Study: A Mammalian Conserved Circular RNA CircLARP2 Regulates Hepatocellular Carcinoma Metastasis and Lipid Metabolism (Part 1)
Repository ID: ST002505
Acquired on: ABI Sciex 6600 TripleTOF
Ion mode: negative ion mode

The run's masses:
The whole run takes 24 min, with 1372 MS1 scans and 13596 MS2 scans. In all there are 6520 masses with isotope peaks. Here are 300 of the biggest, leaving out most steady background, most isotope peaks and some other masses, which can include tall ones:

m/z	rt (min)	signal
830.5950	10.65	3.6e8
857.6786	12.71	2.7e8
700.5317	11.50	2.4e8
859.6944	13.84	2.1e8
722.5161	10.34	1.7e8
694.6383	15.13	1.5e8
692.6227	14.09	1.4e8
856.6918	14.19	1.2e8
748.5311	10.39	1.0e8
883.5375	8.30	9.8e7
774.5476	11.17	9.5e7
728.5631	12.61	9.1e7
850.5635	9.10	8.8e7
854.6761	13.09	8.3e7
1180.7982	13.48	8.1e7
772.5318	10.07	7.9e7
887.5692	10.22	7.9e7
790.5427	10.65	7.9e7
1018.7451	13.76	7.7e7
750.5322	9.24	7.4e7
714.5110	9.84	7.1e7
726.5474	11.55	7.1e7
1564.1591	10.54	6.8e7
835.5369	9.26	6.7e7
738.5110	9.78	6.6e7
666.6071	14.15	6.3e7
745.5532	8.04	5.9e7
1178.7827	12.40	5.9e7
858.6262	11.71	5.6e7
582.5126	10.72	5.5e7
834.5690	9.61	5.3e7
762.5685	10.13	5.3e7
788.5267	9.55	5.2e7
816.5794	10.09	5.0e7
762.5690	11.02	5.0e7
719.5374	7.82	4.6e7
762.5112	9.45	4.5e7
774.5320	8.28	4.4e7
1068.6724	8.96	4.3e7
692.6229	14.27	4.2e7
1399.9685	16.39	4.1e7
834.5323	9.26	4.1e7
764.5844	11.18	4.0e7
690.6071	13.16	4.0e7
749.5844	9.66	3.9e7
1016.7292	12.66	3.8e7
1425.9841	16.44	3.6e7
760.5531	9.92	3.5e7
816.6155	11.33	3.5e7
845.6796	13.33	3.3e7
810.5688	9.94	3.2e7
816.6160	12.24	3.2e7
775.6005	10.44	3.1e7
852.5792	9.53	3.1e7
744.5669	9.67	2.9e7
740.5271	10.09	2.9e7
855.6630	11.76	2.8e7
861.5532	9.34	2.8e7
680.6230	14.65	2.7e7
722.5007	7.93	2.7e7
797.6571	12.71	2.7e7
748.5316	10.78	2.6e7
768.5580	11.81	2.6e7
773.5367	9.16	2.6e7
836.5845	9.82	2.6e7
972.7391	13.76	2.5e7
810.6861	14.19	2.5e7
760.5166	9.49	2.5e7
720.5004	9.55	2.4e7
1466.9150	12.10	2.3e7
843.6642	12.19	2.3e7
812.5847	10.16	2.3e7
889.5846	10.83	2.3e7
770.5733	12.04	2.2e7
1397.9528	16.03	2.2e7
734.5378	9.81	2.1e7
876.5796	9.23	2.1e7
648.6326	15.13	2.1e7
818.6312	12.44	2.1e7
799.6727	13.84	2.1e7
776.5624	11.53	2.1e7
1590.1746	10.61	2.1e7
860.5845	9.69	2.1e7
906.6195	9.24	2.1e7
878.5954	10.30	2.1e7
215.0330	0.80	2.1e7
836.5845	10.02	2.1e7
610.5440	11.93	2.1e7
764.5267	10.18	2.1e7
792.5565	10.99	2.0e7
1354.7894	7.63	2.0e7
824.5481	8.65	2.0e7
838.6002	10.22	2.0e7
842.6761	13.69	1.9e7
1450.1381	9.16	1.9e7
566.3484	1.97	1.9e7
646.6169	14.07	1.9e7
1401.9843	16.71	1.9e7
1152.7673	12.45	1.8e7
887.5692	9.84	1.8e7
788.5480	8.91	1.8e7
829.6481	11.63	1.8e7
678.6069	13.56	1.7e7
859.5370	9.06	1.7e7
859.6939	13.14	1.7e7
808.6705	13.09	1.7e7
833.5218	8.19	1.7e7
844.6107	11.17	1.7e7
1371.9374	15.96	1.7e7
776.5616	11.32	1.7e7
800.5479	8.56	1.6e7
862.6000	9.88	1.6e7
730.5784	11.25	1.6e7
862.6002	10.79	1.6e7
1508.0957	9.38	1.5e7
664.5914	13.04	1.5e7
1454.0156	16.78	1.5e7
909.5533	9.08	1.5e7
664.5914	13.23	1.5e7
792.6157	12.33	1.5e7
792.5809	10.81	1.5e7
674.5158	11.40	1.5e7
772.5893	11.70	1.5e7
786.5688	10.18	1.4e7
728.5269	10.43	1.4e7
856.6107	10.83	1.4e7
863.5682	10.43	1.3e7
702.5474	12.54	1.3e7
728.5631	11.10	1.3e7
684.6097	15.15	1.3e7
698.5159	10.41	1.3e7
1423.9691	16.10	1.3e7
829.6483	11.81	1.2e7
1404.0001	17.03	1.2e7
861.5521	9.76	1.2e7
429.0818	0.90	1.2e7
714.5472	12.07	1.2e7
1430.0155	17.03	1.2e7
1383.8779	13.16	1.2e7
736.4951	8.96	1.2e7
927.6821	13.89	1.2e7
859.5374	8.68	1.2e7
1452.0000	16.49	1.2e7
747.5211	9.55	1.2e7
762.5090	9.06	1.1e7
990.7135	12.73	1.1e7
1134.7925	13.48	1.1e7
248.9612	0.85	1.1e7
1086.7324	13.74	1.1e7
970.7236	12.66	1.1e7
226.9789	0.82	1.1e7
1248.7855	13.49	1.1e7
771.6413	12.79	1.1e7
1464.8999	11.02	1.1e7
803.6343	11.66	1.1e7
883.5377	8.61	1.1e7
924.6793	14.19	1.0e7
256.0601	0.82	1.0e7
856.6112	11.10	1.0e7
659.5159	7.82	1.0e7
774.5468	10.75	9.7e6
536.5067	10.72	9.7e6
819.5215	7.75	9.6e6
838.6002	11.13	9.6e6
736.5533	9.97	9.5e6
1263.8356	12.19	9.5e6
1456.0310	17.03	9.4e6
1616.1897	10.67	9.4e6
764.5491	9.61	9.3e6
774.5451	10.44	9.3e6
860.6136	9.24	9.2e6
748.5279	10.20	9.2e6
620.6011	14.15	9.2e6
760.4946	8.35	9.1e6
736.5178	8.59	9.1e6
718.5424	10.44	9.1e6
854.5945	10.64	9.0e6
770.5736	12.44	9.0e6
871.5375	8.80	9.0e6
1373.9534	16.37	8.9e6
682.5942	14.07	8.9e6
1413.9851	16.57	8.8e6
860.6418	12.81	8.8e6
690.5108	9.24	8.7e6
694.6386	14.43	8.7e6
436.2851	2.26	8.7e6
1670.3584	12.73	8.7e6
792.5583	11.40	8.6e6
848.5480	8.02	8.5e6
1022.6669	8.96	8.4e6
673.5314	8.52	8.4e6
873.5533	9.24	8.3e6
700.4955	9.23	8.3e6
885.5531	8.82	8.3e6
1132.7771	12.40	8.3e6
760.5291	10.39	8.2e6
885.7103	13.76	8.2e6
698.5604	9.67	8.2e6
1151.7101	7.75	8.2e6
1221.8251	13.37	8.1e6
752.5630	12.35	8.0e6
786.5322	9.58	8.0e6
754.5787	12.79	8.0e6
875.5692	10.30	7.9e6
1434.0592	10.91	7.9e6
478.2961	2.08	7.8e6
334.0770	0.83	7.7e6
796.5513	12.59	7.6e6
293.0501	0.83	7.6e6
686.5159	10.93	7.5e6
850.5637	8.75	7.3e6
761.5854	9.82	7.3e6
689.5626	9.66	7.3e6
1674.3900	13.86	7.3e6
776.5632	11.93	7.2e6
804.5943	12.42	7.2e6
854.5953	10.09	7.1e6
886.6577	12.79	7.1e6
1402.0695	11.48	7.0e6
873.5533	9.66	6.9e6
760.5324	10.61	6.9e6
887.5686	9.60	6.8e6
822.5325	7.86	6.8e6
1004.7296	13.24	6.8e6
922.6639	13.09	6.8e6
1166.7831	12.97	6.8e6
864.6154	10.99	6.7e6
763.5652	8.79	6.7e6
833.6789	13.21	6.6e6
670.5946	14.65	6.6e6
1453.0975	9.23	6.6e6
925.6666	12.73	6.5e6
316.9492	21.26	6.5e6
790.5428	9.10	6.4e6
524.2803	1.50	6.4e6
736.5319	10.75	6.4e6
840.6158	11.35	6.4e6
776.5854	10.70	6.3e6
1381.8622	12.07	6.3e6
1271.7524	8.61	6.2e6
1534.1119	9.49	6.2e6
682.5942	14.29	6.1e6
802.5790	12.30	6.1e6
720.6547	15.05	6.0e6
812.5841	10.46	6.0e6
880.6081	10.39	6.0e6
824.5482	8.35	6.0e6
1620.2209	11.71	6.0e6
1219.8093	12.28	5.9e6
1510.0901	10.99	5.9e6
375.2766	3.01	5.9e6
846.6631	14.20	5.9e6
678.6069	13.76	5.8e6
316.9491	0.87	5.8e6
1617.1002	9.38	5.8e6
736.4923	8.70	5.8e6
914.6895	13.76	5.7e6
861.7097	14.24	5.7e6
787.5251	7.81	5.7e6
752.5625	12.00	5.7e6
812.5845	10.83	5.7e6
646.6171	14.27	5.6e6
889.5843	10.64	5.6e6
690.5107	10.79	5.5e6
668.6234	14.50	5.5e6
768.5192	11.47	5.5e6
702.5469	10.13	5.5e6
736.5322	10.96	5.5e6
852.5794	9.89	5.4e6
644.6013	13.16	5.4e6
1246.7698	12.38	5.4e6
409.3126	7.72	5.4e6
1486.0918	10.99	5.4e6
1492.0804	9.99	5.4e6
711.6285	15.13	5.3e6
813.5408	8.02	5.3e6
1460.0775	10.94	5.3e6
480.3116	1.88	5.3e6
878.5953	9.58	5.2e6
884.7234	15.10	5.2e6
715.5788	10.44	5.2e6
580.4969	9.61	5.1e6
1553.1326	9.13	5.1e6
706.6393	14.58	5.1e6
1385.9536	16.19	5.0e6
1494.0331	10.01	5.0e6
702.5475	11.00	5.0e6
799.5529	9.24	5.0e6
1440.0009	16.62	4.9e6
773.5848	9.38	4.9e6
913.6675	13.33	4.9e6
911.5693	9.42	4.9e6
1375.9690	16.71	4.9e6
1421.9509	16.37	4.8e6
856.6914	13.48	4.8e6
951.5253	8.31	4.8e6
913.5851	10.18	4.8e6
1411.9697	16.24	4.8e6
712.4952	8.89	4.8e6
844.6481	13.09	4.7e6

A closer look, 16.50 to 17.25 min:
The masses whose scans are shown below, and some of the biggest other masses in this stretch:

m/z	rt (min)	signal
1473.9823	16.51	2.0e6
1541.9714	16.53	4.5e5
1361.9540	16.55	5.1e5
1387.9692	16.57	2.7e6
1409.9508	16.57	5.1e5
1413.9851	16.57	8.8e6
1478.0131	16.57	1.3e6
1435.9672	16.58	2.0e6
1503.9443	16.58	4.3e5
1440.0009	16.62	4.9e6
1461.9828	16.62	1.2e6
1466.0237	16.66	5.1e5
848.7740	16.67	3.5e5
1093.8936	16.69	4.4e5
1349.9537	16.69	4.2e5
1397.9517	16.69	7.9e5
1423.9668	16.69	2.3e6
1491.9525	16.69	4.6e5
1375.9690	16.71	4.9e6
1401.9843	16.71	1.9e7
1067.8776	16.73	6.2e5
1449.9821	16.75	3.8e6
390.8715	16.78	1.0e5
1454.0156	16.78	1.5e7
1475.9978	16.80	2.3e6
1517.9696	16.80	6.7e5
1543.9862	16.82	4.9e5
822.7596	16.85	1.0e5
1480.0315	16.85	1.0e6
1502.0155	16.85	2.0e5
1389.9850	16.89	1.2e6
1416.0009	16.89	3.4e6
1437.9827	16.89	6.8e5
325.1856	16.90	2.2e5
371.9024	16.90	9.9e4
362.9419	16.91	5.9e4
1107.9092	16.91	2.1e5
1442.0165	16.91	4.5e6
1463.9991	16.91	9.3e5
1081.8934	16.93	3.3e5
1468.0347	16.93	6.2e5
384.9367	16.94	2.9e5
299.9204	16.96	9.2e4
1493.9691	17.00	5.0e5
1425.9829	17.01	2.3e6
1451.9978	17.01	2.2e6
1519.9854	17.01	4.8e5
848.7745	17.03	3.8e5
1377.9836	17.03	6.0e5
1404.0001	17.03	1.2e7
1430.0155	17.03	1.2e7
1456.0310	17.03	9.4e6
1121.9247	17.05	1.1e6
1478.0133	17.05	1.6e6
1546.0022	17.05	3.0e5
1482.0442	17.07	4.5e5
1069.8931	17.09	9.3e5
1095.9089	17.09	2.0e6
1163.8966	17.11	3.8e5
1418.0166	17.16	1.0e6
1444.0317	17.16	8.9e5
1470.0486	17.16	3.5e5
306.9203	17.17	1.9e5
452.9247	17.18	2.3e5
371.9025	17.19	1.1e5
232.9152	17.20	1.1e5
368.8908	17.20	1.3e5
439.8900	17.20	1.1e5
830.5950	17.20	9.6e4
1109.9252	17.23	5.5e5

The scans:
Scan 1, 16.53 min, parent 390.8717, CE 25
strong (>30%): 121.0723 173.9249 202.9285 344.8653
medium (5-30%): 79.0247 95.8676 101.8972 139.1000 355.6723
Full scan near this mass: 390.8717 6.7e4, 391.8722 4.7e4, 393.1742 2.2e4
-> Reads as inorganic or metal-containing ion. Estimated probability 0.65.

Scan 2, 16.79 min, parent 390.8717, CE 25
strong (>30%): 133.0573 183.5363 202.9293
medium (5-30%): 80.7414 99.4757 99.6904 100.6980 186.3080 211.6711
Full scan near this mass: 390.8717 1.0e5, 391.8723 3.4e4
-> Reads as inorganic or metal-containing ion. This scan alone may not settle the call. Estimated probability 0.78.

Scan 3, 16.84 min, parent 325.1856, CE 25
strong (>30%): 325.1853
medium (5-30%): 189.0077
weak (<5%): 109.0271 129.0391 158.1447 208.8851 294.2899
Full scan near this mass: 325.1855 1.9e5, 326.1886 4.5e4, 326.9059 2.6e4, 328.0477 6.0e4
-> Ion formula probably C20H26N2P-. Possibly formed in the source.

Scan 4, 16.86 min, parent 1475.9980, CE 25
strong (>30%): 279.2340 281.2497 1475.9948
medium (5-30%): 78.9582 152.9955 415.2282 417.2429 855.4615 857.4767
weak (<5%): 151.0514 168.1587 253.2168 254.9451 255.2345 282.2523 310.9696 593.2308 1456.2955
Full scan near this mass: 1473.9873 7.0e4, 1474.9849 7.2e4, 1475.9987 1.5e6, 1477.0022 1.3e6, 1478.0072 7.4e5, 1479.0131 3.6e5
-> Ion formula probably C83H145O17P2-. Estimated probability 0.64.
Annotated peaks:
m/z 1475.9948 precursor
m/z 417.2429 C21H38O6P-
m/z 415.2282 C28H31O3-
m/z 281.2497 C18H33O2-
m/z 279.2340 C18H31O2-
m/z 152.9955 C3H6O5P-

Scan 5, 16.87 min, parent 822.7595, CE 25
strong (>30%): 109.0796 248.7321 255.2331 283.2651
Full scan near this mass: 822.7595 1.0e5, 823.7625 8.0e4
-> Ion formula probably C51H100NO6-. Estimated probability 0.79.
Annotated peaks:
m/z 283.2651 C18H35O2-
m/z 255.2331 C16H31O2-

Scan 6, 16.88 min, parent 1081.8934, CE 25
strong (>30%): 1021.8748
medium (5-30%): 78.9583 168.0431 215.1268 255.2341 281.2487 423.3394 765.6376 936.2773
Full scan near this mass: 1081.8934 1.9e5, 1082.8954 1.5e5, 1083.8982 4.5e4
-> Composition C63H122N2O9P-; not identified further.

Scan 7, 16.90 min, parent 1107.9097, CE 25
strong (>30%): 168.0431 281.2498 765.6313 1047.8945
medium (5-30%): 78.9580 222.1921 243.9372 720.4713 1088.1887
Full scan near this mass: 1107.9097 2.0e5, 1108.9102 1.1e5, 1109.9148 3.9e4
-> Ion formula probably C65H124N2O9P-.

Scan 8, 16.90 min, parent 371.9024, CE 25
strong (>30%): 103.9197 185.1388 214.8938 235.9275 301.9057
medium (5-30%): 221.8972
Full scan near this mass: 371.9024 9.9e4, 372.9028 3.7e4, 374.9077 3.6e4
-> Reads as inorganic or metal-containing ion. Estimated probability 0.65.

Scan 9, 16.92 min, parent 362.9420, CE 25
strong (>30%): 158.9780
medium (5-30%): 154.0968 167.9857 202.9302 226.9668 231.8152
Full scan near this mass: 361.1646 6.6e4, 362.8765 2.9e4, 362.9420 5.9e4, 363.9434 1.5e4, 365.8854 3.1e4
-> Reads as inorganic or metal-containing ion. Estimated probability 0.80.

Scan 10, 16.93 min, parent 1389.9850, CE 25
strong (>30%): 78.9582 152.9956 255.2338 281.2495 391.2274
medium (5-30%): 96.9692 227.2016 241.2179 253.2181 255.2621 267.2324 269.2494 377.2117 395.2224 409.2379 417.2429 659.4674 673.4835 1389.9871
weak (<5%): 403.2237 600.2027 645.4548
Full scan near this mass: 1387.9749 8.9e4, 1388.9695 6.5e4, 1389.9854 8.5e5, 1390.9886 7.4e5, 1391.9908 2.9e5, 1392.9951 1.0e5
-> A weak lead: CL 67:2, C76H144O17P2, [M-H]-. Estimated probability 0.53.
Annotated peaks:
m/z 1389.9871 precursor
m/z 417.2429 C21H38O6P-
m/z 409.2379 C19H38O7P-
m/z 395.2224 C18H36O7P-
m/z 391.2274 C19H36O6P-
m/z 377.2117 C18H34O6P-
m/z 281.2495 C18H33O2-
m/z 269.2494 C17H33O2-
m/z 255.2338 C16H31O2-
m/z 253.2181 C16H29O2-
m/z 241.2179 C15H29O2-
m/z 227.2016 C14H27O2-
m/z 152.9956 C3H6O5P-
m/z 96.9692 H2O4P-

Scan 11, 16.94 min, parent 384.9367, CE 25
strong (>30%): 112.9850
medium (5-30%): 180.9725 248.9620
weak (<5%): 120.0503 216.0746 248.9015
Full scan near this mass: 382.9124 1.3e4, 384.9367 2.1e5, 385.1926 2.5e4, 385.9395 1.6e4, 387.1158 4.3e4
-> Likely salt cluster ion: C6O6F9Na2-. Estimated probability 0.96.

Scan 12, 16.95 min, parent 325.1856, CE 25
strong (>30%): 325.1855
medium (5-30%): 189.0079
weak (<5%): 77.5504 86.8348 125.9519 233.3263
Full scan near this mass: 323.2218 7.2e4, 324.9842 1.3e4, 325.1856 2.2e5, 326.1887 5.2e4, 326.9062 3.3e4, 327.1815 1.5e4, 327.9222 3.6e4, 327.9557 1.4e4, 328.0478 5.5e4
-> Ion formula probably C20H26N2P-. Possibly formed in the source.

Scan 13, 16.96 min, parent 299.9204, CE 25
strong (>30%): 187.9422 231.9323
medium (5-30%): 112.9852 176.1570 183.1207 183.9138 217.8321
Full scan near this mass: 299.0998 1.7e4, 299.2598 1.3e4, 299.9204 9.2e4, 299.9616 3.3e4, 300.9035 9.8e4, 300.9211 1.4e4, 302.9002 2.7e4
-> Reads as inorganic or metal-containing ion. This scan alone may not settle the call. Estimated probability 0.78.

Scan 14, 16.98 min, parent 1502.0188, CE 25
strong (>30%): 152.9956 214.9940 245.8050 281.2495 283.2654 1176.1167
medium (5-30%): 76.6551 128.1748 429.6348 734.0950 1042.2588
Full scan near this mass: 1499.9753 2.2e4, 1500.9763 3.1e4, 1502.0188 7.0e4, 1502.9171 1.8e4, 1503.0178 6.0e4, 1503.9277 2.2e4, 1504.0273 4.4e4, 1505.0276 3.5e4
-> A weak lead: CL 76:9, C85H148O17P2, [M-H]-.

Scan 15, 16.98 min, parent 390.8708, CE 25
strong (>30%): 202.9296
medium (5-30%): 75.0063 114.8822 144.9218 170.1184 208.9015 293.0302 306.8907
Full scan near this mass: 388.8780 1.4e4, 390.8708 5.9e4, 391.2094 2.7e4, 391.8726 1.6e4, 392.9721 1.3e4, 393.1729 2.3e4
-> Reads as inorganic or metal-containing ion. Estimated probability 0.65.

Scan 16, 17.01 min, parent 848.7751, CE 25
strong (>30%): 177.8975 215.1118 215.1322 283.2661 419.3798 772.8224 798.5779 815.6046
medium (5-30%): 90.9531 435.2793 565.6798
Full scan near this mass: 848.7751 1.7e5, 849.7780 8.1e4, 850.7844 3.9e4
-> Ion formula probably C53H102NO6-. This scan alone may not settle the call.

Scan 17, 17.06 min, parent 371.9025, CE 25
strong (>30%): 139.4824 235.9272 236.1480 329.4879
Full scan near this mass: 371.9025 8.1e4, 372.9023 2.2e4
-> Reads as inorganic or metal-containing ion. This scan alone may not settle the call. Estimated probability 0.78.

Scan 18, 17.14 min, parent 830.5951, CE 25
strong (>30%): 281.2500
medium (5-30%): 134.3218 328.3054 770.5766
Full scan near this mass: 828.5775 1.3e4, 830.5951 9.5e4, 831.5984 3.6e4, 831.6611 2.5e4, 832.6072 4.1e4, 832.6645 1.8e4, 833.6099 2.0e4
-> Likely the lipid PC 36:2 (C44H84NO8P, [M+HCOO]-). Estimated probability 0.81.
Annotated peaks:
m/z 281.2500 C18H33O2-

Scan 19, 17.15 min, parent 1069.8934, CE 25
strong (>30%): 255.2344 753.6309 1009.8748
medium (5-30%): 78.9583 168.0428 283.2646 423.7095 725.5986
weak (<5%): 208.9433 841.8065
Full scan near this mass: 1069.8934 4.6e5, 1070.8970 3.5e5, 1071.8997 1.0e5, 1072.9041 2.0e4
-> Ion formula probably C62H122N2O9P-. Estimated probability 0.50.
Possible structures for C61H122N2O7P [M+HCOO]- (probability):
CCCCCCCCCCCCCC=CC(OC(=O)CCCCCCCCCCCCCCC)C(COP(=O)(O)OCC[N+](C)(C)C)NC(=O)CCCCCCCCCCCCCCCCCCCCC: 0.07
CCCCCCCCCCCC=CC(OC(=O)CCCCCCCCCCCCCCC)C(COP(=O)(O)OCC[N+](C)(C)C)NC(=O)CCCCCCCCCCCCCCCCCCCCCCC: 0.05
something else: 0.88
Annotated peaks:
m/z 753.6309 C44H86N2O5P-
m/z 725.5986 C42H82N2O5P-
m/z 283.2646 C18H35O2-
m/z 255.2344 C16H31O2-
m/z 168.0428 C4H11NO4P-

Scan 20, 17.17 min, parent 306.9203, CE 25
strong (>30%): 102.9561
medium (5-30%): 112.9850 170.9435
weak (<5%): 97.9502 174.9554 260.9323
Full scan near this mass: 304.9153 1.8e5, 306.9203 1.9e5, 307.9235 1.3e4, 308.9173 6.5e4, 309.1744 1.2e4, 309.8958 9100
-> Reads as inorganic or metal-containing ion. This scan alone may not settle the call. Estimated probability 0.78.

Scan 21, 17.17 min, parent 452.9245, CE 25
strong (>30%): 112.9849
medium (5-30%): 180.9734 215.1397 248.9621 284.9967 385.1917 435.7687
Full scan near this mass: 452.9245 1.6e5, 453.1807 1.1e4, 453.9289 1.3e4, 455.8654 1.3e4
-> Reads as inorganic or metal-containing ion. Estimated probability 0.80.

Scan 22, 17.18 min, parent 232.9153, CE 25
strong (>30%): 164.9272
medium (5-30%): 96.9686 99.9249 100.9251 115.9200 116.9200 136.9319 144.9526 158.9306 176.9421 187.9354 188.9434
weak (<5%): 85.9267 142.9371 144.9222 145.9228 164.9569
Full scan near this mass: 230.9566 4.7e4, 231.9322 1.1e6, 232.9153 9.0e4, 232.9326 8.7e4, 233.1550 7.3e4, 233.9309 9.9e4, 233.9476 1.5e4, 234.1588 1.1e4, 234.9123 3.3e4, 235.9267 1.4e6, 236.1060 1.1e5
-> Reads as inorganic or metal-containing ion. Estimated probability 0.80. The spectrum may be mixed.

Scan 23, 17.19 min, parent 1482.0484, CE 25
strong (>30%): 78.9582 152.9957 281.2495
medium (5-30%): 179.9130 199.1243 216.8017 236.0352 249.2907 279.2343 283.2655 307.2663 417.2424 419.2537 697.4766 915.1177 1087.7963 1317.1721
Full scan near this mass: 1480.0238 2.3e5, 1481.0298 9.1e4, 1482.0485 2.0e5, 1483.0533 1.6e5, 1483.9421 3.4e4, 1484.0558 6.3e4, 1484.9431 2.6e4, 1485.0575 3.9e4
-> Ion formula probably C83H151O17P2-. Estimated probability 0.62.
Annotated peaks:
m/z 417.2424 C21H38O6P-
m/z 307.2663 C20H35O2-
m/z 283.2655 C18H35O2-
m/z 281.2495 C18H33O2-
m/z 279.2343 C18H31O2-
m/z 152.9957 C3H6O5P-

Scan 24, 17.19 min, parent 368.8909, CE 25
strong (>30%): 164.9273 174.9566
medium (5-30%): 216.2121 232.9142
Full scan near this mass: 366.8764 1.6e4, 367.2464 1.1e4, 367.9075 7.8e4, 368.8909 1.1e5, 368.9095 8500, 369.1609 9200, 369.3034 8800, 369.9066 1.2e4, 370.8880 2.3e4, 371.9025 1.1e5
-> Reads as inorganic or metal-containing ion. Estimated probability 0.80.

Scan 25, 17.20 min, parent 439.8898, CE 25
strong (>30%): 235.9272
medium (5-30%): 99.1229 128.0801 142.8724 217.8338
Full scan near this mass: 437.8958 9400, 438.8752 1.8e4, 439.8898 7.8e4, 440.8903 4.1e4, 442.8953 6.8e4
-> Reads as inorganic or metal-containing ion. Estimated probability 0.65.

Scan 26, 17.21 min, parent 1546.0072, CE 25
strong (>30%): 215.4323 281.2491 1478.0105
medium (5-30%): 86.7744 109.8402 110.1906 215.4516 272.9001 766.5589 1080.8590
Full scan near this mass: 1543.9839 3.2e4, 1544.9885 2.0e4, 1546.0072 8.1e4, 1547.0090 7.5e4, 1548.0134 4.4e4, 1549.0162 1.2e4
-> A weak lead: CL 76:10, C85H146O17P2, [M+HCOO]-. Some main peaks are unassigned, so the spectrum may be mixed.

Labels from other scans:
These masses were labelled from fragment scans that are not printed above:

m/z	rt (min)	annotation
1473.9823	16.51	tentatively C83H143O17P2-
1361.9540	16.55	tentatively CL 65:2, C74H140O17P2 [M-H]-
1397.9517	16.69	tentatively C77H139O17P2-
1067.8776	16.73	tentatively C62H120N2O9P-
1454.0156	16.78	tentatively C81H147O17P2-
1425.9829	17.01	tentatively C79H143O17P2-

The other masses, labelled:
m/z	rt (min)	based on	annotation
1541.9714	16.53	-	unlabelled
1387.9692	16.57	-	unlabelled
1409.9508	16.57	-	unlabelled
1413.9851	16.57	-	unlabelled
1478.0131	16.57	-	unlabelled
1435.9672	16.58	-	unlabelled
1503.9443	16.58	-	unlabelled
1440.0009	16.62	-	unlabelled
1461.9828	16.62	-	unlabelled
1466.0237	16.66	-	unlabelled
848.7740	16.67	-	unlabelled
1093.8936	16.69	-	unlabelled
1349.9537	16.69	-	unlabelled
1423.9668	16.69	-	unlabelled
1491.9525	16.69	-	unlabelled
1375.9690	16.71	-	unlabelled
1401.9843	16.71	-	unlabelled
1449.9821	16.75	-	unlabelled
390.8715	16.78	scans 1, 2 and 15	probably an inorganic or metal-containing ion
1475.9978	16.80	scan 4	tentatively C83H145O17P2-
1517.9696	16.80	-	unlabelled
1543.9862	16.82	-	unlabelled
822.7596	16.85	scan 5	tentatively C51H100NO6-
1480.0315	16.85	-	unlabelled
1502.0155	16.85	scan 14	tentatively CL 76:9, C85H148O17P2 [M-H]-
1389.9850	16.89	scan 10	tentatively CL 67:2, C76H144O17P2 [M-H]-
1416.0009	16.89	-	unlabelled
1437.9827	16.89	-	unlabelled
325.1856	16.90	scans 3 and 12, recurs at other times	tentatively C20H26N2P- (perhaps background, or a peak's tail)
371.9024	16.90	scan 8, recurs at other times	probably an inorganic or metal-containing ion (perhaps background, or a peak's tail)
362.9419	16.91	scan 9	probably an inorganic or metal-containing ion
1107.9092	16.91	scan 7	tentatively C65H124N2O9P-
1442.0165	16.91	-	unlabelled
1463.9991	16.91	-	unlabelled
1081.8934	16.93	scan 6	probably C63H122N2O9P-
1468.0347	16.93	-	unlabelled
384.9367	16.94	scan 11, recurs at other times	probably a salt cluster ion (perhaps background, or a peak's tail)
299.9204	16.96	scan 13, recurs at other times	probably an inorganic or metal-containing ion (perhaps background, or a peak's tail)
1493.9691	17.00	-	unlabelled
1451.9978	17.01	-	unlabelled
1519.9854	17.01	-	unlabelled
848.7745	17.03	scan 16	tentatively C53H102NO6-
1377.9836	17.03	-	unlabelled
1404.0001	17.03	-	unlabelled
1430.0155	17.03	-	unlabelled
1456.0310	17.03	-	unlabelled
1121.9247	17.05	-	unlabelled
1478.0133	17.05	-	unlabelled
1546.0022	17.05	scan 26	tentatively CL 76:10, C85H146O17P2 [M+HCOO]- (the spectrum may be mixed)
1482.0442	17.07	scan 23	tentatively C83H151O17P2-
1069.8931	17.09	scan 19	tentatively C62H122N2O9P-
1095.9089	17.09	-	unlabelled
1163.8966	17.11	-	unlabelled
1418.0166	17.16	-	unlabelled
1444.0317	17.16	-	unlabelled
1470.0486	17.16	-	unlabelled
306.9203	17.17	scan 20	probably an inorganic or metal-containing ion
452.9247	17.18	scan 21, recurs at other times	probably an inorganic or metal-containing ion (perhaps background, or a peak's tail)
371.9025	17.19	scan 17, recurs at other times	probably an inorganic or metal-containing ion (perhaps background, or a peak's tail)
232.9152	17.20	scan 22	probably an inorganic or metal-containing ion
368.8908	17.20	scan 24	probably an inorganic or metal-containing ion
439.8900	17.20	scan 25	probably an inorganic or metal-containing ion
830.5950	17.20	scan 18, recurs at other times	likely PC 36:2, C44H84NO8P [M+HCOO]- (perhaps background, or a peak's tail)
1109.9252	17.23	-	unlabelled